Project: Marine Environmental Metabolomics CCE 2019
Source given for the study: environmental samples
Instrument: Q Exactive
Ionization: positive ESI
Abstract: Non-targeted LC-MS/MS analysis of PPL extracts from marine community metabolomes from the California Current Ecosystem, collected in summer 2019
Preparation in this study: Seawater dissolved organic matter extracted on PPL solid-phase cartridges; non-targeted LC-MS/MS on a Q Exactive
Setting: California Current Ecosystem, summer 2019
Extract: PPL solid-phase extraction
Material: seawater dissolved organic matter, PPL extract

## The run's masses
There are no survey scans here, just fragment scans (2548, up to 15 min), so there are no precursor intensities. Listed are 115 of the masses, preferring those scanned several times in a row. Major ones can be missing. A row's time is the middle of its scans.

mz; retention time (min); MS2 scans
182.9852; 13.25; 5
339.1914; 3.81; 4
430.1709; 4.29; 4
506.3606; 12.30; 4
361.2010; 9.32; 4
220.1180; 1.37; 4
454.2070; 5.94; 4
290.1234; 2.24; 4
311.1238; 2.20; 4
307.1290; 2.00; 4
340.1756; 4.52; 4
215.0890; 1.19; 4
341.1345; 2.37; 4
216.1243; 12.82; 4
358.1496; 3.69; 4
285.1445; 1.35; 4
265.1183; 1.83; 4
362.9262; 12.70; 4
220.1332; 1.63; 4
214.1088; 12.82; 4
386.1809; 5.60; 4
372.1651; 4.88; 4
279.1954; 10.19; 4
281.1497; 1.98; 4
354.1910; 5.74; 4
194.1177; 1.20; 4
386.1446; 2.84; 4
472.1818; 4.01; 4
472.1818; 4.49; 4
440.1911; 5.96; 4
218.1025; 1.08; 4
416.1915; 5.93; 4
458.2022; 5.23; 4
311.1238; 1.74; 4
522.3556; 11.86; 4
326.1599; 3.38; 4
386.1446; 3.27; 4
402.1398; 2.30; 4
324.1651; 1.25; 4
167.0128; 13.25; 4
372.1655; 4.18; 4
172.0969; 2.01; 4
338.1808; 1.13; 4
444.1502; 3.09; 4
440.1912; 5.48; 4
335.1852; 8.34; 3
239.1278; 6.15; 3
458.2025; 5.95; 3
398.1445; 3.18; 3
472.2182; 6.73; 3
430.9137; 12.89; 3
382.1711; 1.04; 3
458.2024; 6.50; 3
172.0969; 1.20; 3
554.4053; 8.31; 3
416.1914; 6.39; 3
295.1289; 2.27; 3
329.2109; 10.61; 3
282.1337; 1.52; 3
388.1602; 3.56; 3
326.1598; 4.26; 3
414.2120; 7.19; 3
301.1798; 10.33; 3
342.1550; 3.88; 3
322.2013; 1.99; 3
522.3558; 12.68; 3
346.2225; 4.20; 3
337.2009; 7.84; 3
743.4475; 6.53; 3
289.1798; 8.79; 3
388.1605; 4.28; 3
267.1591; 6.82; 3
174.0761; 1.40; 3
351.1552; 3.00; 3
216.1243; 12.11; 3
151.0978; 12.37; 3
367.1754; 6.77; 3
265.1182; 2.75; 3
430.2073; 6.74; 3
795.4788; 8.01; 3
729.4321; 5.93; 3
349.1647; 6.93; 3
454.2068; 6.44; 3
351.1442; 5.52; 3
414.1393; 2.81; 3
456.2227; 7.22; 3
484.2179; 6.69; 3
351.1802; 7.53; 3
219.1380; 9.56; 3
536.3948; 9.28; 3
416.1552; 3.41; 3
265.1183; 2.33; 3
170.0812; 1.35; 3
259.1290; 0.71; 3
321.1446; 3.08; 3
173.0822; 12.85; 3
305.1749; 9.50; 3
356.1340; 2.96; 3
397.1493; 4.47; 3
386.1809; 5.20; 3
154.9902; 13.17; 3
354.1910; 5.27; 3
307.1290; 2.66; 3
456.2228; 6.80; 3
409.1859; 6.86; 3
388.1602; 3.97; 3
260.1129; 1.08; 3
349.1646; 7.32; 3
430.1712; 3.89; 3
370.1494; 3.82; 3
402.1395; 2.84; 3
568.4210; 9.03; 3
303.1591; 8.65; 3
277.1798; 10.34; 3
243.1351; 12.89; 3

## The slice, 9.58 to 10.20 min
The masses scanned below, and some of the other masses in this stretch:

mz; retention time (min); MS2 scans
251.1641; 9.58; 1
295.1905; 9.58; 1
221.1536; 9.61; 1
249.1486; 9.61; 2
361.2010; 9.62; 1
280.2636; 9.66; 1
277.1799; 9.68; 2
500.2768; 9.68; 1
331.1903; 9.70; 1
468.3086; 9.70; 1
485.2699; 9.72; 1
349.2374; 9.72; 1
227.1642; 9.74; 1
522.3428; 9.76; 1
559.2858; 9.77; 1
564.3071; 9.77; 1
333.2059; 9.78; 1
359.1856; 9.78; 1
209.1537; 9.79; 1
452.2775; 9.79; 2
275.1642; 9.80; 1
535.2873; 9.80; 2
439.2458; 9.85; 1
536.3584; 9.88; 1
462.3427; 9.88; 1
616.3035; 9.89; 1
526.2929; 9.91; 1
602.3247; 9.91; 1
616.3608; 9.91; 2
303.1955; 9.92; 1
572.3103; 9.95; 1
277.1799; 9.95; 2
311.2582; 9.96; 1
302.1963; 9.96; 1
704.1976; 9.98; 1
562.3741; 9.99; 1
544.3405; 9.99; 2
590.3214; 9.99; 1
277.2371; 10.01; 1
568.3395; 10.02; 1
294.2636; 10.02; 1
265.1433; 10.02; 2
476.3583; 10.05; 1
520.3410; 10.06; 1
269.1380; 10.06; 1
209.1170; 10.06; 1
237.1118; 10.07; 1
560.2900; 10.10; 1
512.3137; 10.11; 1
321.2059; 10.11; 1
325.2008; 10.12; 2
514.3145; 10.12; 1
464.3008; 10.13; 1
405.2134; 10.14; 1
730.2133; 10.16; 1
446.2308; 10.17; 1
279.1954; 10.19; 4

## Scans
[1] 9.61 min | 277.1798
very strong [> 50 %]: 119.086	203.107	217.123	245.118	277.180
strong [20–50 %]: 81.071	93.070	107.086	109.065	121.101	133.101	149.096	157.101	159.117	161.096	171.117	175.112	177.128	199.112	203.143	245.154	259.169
Ion formula C17H25O3+; adduct and structure open. Estimated probability 1.00.
Peak assignments:
- 277.180 C17H25O3+ (precursor)
- 259.169 C17H23O2+
- 245.154 C16H21O2+
- 217.123 C14H17O2+
- 203.143 C14H19O+
- 203.107 C13H15O2+
- 199.112 C14H15O+
- 177.128 C12H17O+
- 175.112 C12H15O+
- 171.117 C13H15+
- 161.096 C11H13O+
- 159.117 C12H15+
- 157.101 C12H13+
- 149.096 C10H13O+
- 121.101 C9H13+
- 119.086 C9H11+
- 109.065 C7H9O+
- 107.086 C8H11+
- 93.070 C7H9+
- 81.071 C6H9+

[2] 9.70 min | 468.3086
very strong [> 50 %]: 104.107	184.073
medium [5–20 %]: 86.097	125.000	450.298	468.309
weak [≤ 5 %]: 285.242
lysophosphatidylcholine; LPC 14:0; C22H46NO7P; [M+H]+. Branching and the place of the chain on the backbone are not determined.
Peak assignments:
- 468.309 C22H47NO7P+ (precursor)
- 450.298 C22H45NO6P+
- 184.073 C5H15NO4P+
- 125.000 C2H6O4P+
- 104.107 C5H14NO+
- 86.097 C5H12N+

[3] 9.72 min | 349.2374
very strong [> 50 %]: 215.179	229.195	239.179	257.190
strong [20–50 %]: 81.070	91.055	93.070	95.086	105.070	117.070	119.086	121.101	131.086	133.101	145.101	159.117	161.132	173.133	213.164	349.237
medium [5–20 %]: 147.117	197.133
Ion formula C21H33O4+; adduct and structure open. Estimated probability 1.00.
Peak assignments:
- 349.237 C21H33O4+ (precursor)
- 257.190 C18H25O+
- 239.179 C18H23+
- 229.195 C17H25+
- 215.179 C16H23+
- 213.164 C16H21+
- 173.133 C13H17+
- 161.132 C12H17+
- 159.117 C12H15+
- 147.117 C11H15+
- 131.086 C10H11+
- 121.101 C9H13+
- 119.086 C9H11+
- 117.070 C9H9+
- 105.070 C8H9+
- 95.086 C7H11+
- 93.070 C7H9+
- 91.055 C7H7+
- 81.070 C6H9+

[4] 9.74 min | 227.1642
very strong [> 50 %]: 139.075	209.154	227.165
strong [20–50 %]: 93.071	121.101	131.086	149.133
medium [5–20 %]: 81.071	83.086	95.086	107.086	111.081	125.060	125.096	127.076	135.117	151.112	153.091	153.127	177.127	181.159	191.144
Ion formula C13H23O3+; adduct and structure open. Estimated probability 1.00.
Peak assignments:
- 227.165 C13H23O3+ (precursor)
- 209.154 C13H21O2+
- 191.144 C13H19O+
- 181.159 C12H21O+
- 177.127 C12H17O+
- 153.127 C10H17O+
- 153.091 C9H13O2+
- 151.112 C10H15O+
- 149.133 C11H17+
- 139.075 C8H11O2+
- 135.117 C10H15+
- 131.086 C10H11+
- 127.076 C7H11O2+
- 125.096 C8H13O+
- 125.060 C7H9O2+
- 121.101 C9H13+
- 111.081 C7H11O+
- 107.086 C8H11+
- 95.086 C7H11+
- 93.071 C7H9+
- 83.086 C6H11+
- 81.071 C6H9+

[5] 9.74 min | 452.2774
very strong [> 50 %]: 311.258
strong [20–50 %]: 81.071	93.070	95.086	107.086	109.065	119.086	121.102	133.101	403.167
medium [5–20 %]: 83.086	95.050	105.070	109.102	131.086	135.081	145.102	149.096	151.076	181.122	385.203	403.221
Lipid: LPE 16:1 (C21H42NO7P, [M+H]+).
Peak assignments:
- 311.258 C19H35O3+
- 181.122 C11H17O2+
- 151.076 C9H11O2+
- 149.096 C10H13O+
- 135.081 C9H11O+
- 131.086 C10H11+
- 121.102 C9H13+
- 119.086 C9H11+
- 109.102 C8H13+
- 109.065 C7H9O+
- 107.086 C8H11+
- 105.070 C8H9+
- 95.086 C7H11+
- 95.050 C6H7O+
- 93.070 C7H9+
- 83.086 C6H11+
- 81.071 C6H9+

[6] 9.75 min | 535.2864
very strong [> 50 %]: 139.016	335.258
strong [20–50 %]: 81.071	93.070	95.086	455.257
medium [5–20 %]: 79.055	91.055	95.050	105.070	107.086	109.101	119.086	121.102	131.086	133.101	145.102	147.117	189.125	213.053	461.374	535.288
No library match. Formula: undetermined. Small ions: 147.117 C11H15+, 131.086 C10H11+, 121.102 C9H13+, 119.086 C9H11+, 109.101 C8H13+, 107.086 C8H11+, 105.070 C8H9+, 95.086 C7H11+, 95.050 C6H7O+, 93.070 C7H9+, 91.055 C7H7+, 81.071 C6H9+, 79.055 C6H7+.

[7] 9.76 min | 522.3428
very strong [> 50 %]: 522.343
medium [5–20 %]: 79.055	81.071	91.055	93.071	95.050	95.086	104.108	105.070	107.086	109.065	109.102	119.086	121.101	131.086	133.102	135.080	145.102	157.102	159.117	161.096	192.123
Ion formula C29H48NO7+; adduct and structure open. Estimated probability 0.98.
Peak assignments:
- 522.343 C29H48NO7+ (precursor)
- 192.123 C8H18NO4+
- 161.096 C11H13O+
- 159.117 C12H15+
- 157.102 C12H13+
- 135.080 C9H11O+
- 131.086 C10H11+
- 121.101 C9H13+
- 119.086 C9H11+
- 109.102 C8H13+
- 109.065 C7H9O+
- 107.086 C8H11+
- 105.070 C8H9+
- 104.108 C5H14NO+
- 95.086 C7H11+
- 95.050 C6H7O+
- 93.071 C7H9+
- 91.055 C7H7+
- 81.071 C6H9+
- 79.055 C6H7+

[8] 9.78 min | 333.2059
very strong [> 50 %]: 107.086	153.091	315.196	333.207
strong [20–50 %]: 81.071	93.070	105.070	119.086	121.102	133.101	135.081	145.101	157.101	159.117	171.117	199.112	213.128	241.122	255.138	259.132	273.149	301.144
Ion formula C20H29O4+; adduct and structure open. Estimated probability 1.00.
Peak assignments:
- 333.207 C20H29O4+ (precursor)
- 315.196 C20H27O3+
- 273.149 C17H21O3+
- 255.138 C17H19O2+
- 213.128 C15H17O+
- 199.112 C14H15O+
- 171.117 C13H15+
- 159.117 C12H15+
- 157.101 C12H13+
- 153.091 C9H13O2+
- 135.081 C9H11O+
- 121.102 C9H13+
- 119.086 C9H11+
- 107.086 C8H11+
- 105.070 C8H9+
- 93.070 C7H9+
- 81.071 C6H9+

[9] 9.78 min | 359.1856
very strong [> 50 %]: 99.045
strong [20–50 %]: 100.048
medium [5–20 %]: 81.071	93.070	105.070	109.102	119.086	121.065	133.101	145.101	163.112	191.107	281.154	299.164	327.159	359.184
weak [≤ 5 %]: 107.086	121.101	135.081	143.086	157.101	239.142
Ion formula C21H27O5+; adduct and structure open. Estimated probability 0.99.
Peak assignments:
- 359.184 C21H27O5+ (precursor)
- 281.154 C19H21O2+
- 191.107 C12H15O2+
- 163.112 C11H15O+
- 157.101 C12H13+
- 143.086 C11H11+
- 135.081 C9H11O+
- 121.101 C9H13+
- 121.065 C8H9O+
- 119.086 C9H11+
- 109.102 C8H13+
- 107.086 C8H11+
- 105.070 C8H9+
- 99.045 C5H7O2+
- 93.070 C7H9+
- 81.071 C6H9+

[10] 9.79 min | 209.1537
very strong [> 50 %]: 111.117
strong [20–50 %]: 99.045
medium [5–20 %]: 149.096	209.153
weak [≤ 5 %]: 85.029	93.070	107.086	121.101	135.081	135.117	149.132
Ion formula C13H21O2+; adduct and structure open. Estimated probability 1.00.
Peak assignments:
- 209.153 C13H21O2+ (precursor)
- 149.096 C10H13O+
- 135.117 C10H15+
- 135.081 C9H11O+
- 111.117 C8H15+
- 107.086 C8H11+
- 99.045 C5H7O2+
- 93.070 C7H9+

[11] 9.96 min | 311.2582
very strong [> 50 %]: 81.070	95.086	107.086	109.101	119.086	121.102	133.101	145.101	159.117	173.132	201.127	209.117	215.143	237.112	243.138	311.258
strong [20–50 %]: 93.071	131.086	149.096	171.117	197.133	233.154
Tentative composition C19H35O3+. Possibly formed in the source. Estimated probability 0.89.
Peak assignments:
- 311.258 C19H35O3+ (precursor)
- 171.117 C13H15+
- 159.117 C12H15+
- 149.096 C10H13O+
- 131.086 C10H11+
- 121.102 C9H13+
- 119.086 C9H11+
- 109.101 C8H13+
- 107.086 C8H11+
- 95.086 C7H11+
- 93.071 C7H9+
- 81.070 C6H9+

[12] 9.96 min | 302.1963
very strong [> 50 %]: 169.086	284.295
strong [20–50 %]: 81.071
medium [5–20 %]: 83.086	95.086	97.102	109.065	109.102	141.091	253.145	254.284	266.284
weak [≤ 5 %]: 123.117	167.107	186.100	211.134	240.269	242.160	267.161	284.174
Ion C15H28NO5+, likely [M+NH4]+ of C15H24O5; structure open. Estimated probability 0.93.
Peak assignments:
- 253.145 C14H21O4+
- 169.086 C9H13O3+
- 141.091 C8H13O2+
- 109.102 C8H13+
- 109.065 C7H9O+
- 97.102 C7H13+
- 95.086 C7H11+
- 83.086 C6H11+
- 81.071 C6H9+

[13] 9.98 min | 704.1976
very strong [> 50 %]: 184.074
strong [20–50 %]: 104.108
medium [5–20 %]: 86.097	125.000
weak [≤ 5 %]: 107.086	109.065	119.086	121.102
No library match. Formula: undetermined. Small ions: 104.108 C5H14NO+, 86.097 C5H12N+. Possible markers: 104.108 (choline).

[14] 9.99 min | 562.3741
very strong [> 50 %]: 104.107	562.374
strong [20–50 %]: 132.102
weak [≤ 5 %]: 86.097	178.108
Tentative composition C32H52NO7+. Estimated probability 0.85.
Peak assignments:
- 562.374 C32H52NO7+ (precursor)
- 178.108 C7H16NO4+
- 132.102 C6H14NO2+
- 104.107 C5H14NO+
- 86.097 C5H12N+

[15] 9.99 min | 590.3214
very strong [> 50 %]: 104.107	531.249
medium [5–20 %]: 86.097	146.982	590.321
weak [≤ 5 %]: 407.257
A weak lead: LPC 22:6, C30H50NO7P, [M+Na]+. Estimated probability 0.69.
Peak assignments:
- 590.321 C30H50NNaO7P+ (precursor)
- 531.249 C27H41NaO7P+
- 146.982 C2H5NaO4P+
- 104.107 C5H14NO+
- 86.097 C5H12N+

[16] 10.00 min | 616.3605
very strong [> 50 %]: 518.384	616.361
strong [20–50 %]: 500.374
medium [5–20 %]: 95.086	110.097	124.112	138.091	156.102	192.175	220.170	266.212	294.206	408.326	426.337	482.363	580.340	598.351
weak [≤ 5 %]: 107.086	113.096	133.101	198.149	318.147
Ion C31H55NO9P+, likely [M+H]+ of C31H54NO9P; structure open. Another ion of the same compound would help confirm this. Estimated probability 0.71.
Peak assignments:
- 616.361 C31H55NO9P+ (precursor)
- 598.351 C31H53NO8P+
- 580.340 C31H51NO7P+
- 518.384 C31H52NO5+
- 426.337 C28H44NO2+
- 318.147 C14H25NO5P+
- 294.206 C17H28NO3+
- 266.212 C16H28NO2+
- 220.170 C14H22NO+
- 198.149 C11H20NO2+
- 192.175 C13H22N+
- 156.102 C8H14NO2+
- 138.091 C8H12NO+
- 124.112 C8H14N+
- 113.096 C7H13O+
- 110.097 C7H12N+
- 107.086 C8H11+
- 95.086 C7H11+

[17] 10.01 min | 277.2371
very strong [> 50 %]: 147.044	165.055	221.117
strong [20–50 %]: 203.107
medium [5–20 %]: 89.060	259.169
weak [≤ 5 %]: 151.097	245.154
Ion formula C15H33O4+; adduct and structure open. Much of the strong signal is not assigned to this ion.

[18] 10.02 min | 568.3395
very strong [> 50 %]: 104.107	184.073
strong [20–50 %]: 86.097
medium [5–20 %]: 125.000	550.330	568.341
Appears at about the same time as scan 15, and the two masses fit one molecule, C30H50NO7P, as [M+Na]+ there and [M+H]+ here. lysophosphatidylcholine; LPC 22:6; C30H50NO7P; [M+H]+. Double-bond position and branching are not determined.
Peak assignments:
- 568.341 C30H51NO7P+ (precursor)
- 550.330 C30H49NO6P+
- 184.073 C5H15NO4P+
- 125.000 C2H6O4P+
- 104.107 C5H14NO+
- 86.097 C5H12N+

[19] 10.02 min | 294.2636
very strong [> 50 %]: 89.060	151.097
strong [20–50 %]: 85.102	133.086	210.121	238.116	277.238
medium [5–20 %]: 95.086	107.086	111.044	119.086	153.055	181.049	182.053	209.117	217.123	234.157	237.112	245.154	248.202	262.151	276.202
Tentatively 2-[2-(2-nonoxyethoxy)ethoxy]ethanol, CCCCCCCCCOCCOCCOCCO (C15H32O4, [M+NH4]+). Estimated probability 0.55.
Chance of each structure for C15H32O4 [M+NH4]+:
- 2-[2-(2-nonoxyethoxy)ethoxy]ethanol, CCCCCCCCCOCCOCCOCCO (55%)
- 2-[2-[2-(7-methyloctoxy)ethoxy]ethoxy]ethanol, CC(C)CCCCCCOCCOCCOCCO (3%)
- none of these (42%)
Peak assignments:
- 277.238 C15H33O4+
- 151.097 C6H15O4+
- 119.086 C9H11+
- 107.086 C8H11+
- 95.086 C7H11+
- 85.102 C6H13+

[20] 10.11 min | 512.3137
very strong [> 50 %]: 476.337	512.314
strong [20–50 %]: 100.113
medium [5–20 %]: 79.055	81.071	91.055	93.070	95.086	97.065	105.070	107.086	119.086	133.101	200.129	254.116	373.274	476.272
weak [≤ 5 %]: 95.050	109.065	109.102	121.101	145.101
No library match. Formula: undetermined. Small ions: 121.101 C9H13+, 119.086 C9H11+, 109.102 C8H13+, 107.086 C8H11+, 105.070 C8H9+, 100.113 C6H14N+, 97.065 C6H9O+, 95.086 C7H11+, 93.070 C7H9+, 91.055 C7H7+, 81.071 C6H9+.

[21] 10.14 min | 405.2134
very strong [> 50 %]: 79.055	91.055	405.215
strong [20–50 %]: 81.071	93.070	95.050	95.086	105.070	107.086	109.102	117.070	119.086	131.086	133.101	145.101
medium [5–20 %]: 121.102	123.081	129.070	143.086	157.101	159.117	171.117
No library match. Formula candidates: C20H29N4O5+ 0.43. Small ions: 171.117 C13H15+, 159.117 C12H15+, 143.086 C11H11+, 131.086 C10H11+, 129.070 C10H9+, 123.081 C8H11O+, 121.102 C9H13+, 119.086 C9H11+, 117.070 C9H9+, 109.102 C8H13+, 107.086 C8H11+, 105.070 C8H9+, 95.086 C7H11+, 95.050 C6H7O+, 93.070 C7H9+, 91.055 C7H7+, 81.071 C6H9+, 79.055 C6H7+. Possible markers: 91.055 (benzyl or tropylium).

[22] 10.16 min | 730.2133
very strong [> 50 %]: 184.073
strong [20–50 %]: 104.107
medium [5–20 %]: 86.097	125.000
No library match. Formula: undetermined. Small ions: 104.107 C5H14NO+, 86.097 C5H12N+. Possible markers: 104.107 (choline).

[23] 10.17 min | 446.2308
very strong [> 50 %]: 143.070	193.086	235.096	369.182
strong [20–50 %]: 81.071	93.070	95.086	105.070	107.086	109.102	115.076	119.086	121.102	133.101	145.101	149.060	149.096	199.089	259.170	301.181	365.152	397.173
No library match. Formula: undetermined. Small ions: 149.096 C10H13O+, 143.070 C7H11O3+, 121.102 C9H13+, 119.086 C9H11+, 115.076 C6H11O2+, 109.102 C8H13+, 107.086 C8H11+, 105.070 C8H9+, 95.086 C7H11+, 93.070 C7H9+, 81.071 C6H9+.

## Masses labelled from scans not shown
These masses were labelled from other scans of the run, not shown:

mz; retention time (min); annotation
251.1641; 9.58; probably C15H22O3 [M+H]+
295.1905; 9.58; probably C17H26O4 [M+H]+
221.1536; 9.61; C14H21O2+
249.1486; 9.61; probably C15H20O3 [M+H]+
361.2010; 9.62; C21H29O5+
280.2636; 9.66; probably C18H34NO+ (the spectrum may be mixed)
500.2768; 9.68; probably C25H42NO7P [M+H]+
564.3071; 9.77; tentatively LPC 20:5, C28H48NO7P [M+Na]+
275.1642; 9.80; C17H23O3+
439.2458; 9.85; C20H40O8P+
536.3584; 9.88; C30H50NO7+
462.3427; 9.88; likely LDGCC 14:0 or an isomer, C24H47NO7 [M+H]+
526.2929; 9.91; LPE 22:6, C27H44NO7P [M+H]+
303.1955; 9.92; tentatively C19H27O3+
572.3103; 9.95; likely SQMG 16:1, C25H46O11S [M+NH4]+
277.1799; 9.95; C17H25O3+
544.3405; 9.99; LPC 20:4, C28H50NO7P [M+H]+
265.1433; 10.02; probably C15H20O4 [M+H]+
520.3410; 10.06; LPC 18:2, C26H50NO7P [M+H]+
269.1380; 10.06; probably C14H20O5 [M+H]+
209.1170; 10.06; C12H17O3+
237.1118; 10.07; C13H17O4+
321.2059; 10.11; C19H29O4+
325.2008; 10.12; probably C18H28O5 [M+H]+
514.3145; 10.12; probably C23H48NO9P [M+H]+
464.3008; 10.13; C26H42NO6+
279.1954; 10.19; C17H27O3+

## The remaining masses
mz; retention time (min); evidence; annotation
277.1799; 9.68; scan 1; C17H25O3+
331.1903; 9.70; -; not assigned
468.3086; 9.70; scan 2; LPC 14:0, C22H46NO7P [M+H]+
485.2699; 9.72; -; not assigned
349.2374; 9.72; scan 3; C21H33O4+
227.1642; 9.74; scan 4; C13H23O3+
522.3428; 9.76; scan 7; C29H48NO7+
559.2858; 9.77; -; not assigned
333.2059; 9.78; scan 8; C20H29O4+
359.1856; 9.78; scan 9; C21H27O5+
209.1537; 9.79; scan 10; C13H21O2+
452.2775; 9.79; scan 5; LPE 16:1, C21H42NO7P [M+H]+
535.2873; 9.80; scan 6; not assigned
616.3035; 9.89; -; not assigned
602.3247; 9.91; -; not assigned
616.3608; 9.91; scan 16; probably C31H54NO9P [M+H]+
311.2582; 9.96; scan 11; tentatively C19H35O3+
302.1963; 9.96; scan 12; probably C15H24O5 [M+NH4]+
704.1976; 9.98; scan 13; not assigned
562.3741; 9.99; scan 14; tentatively C32H52NO7+
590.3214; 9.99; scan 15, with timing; probably [M+Na]+ of the molecule that gives 568.3395 (LPC 22:6)
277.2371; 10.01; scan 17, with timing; probably [M+H]+ of the molecule that gives 294.2636 (tentatively 2-[2-(2-nonoxyethoxy)ethoxy]ethanol), usually a lab contaminant
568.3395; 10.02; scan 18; LPC 22:6, C30H50NO7P [M+H]+
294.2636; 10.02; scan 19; tentatively 2-[2-(2-nonoxyethoxy)ethoxy]ethanol, C15H32O4 [M+NH4]+, usually a lab contaminant
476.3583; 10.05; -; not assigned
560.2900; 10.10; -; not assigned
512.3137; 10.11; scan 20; not assigned
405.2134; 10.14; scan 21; not assigned
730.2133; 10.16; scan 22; not assigned
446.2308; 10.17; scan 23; not assigned

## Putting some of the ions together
- At 10.02 min, 2 masses probably come from one molecule, LPC 22:6 (C30H50NO7P): 568.3395 [M+H]+ and 590.3214 [M+Na]+.
- At 10.02 min, 2 masses probably come from one molecule, tentatively 2-[2-(2-nonoxyethoxy)ethoxy]ethanol (C15H32O4), usually a lab contaminant: 294.2636 [M+NH4]+ and 277.2371 [M+H]+.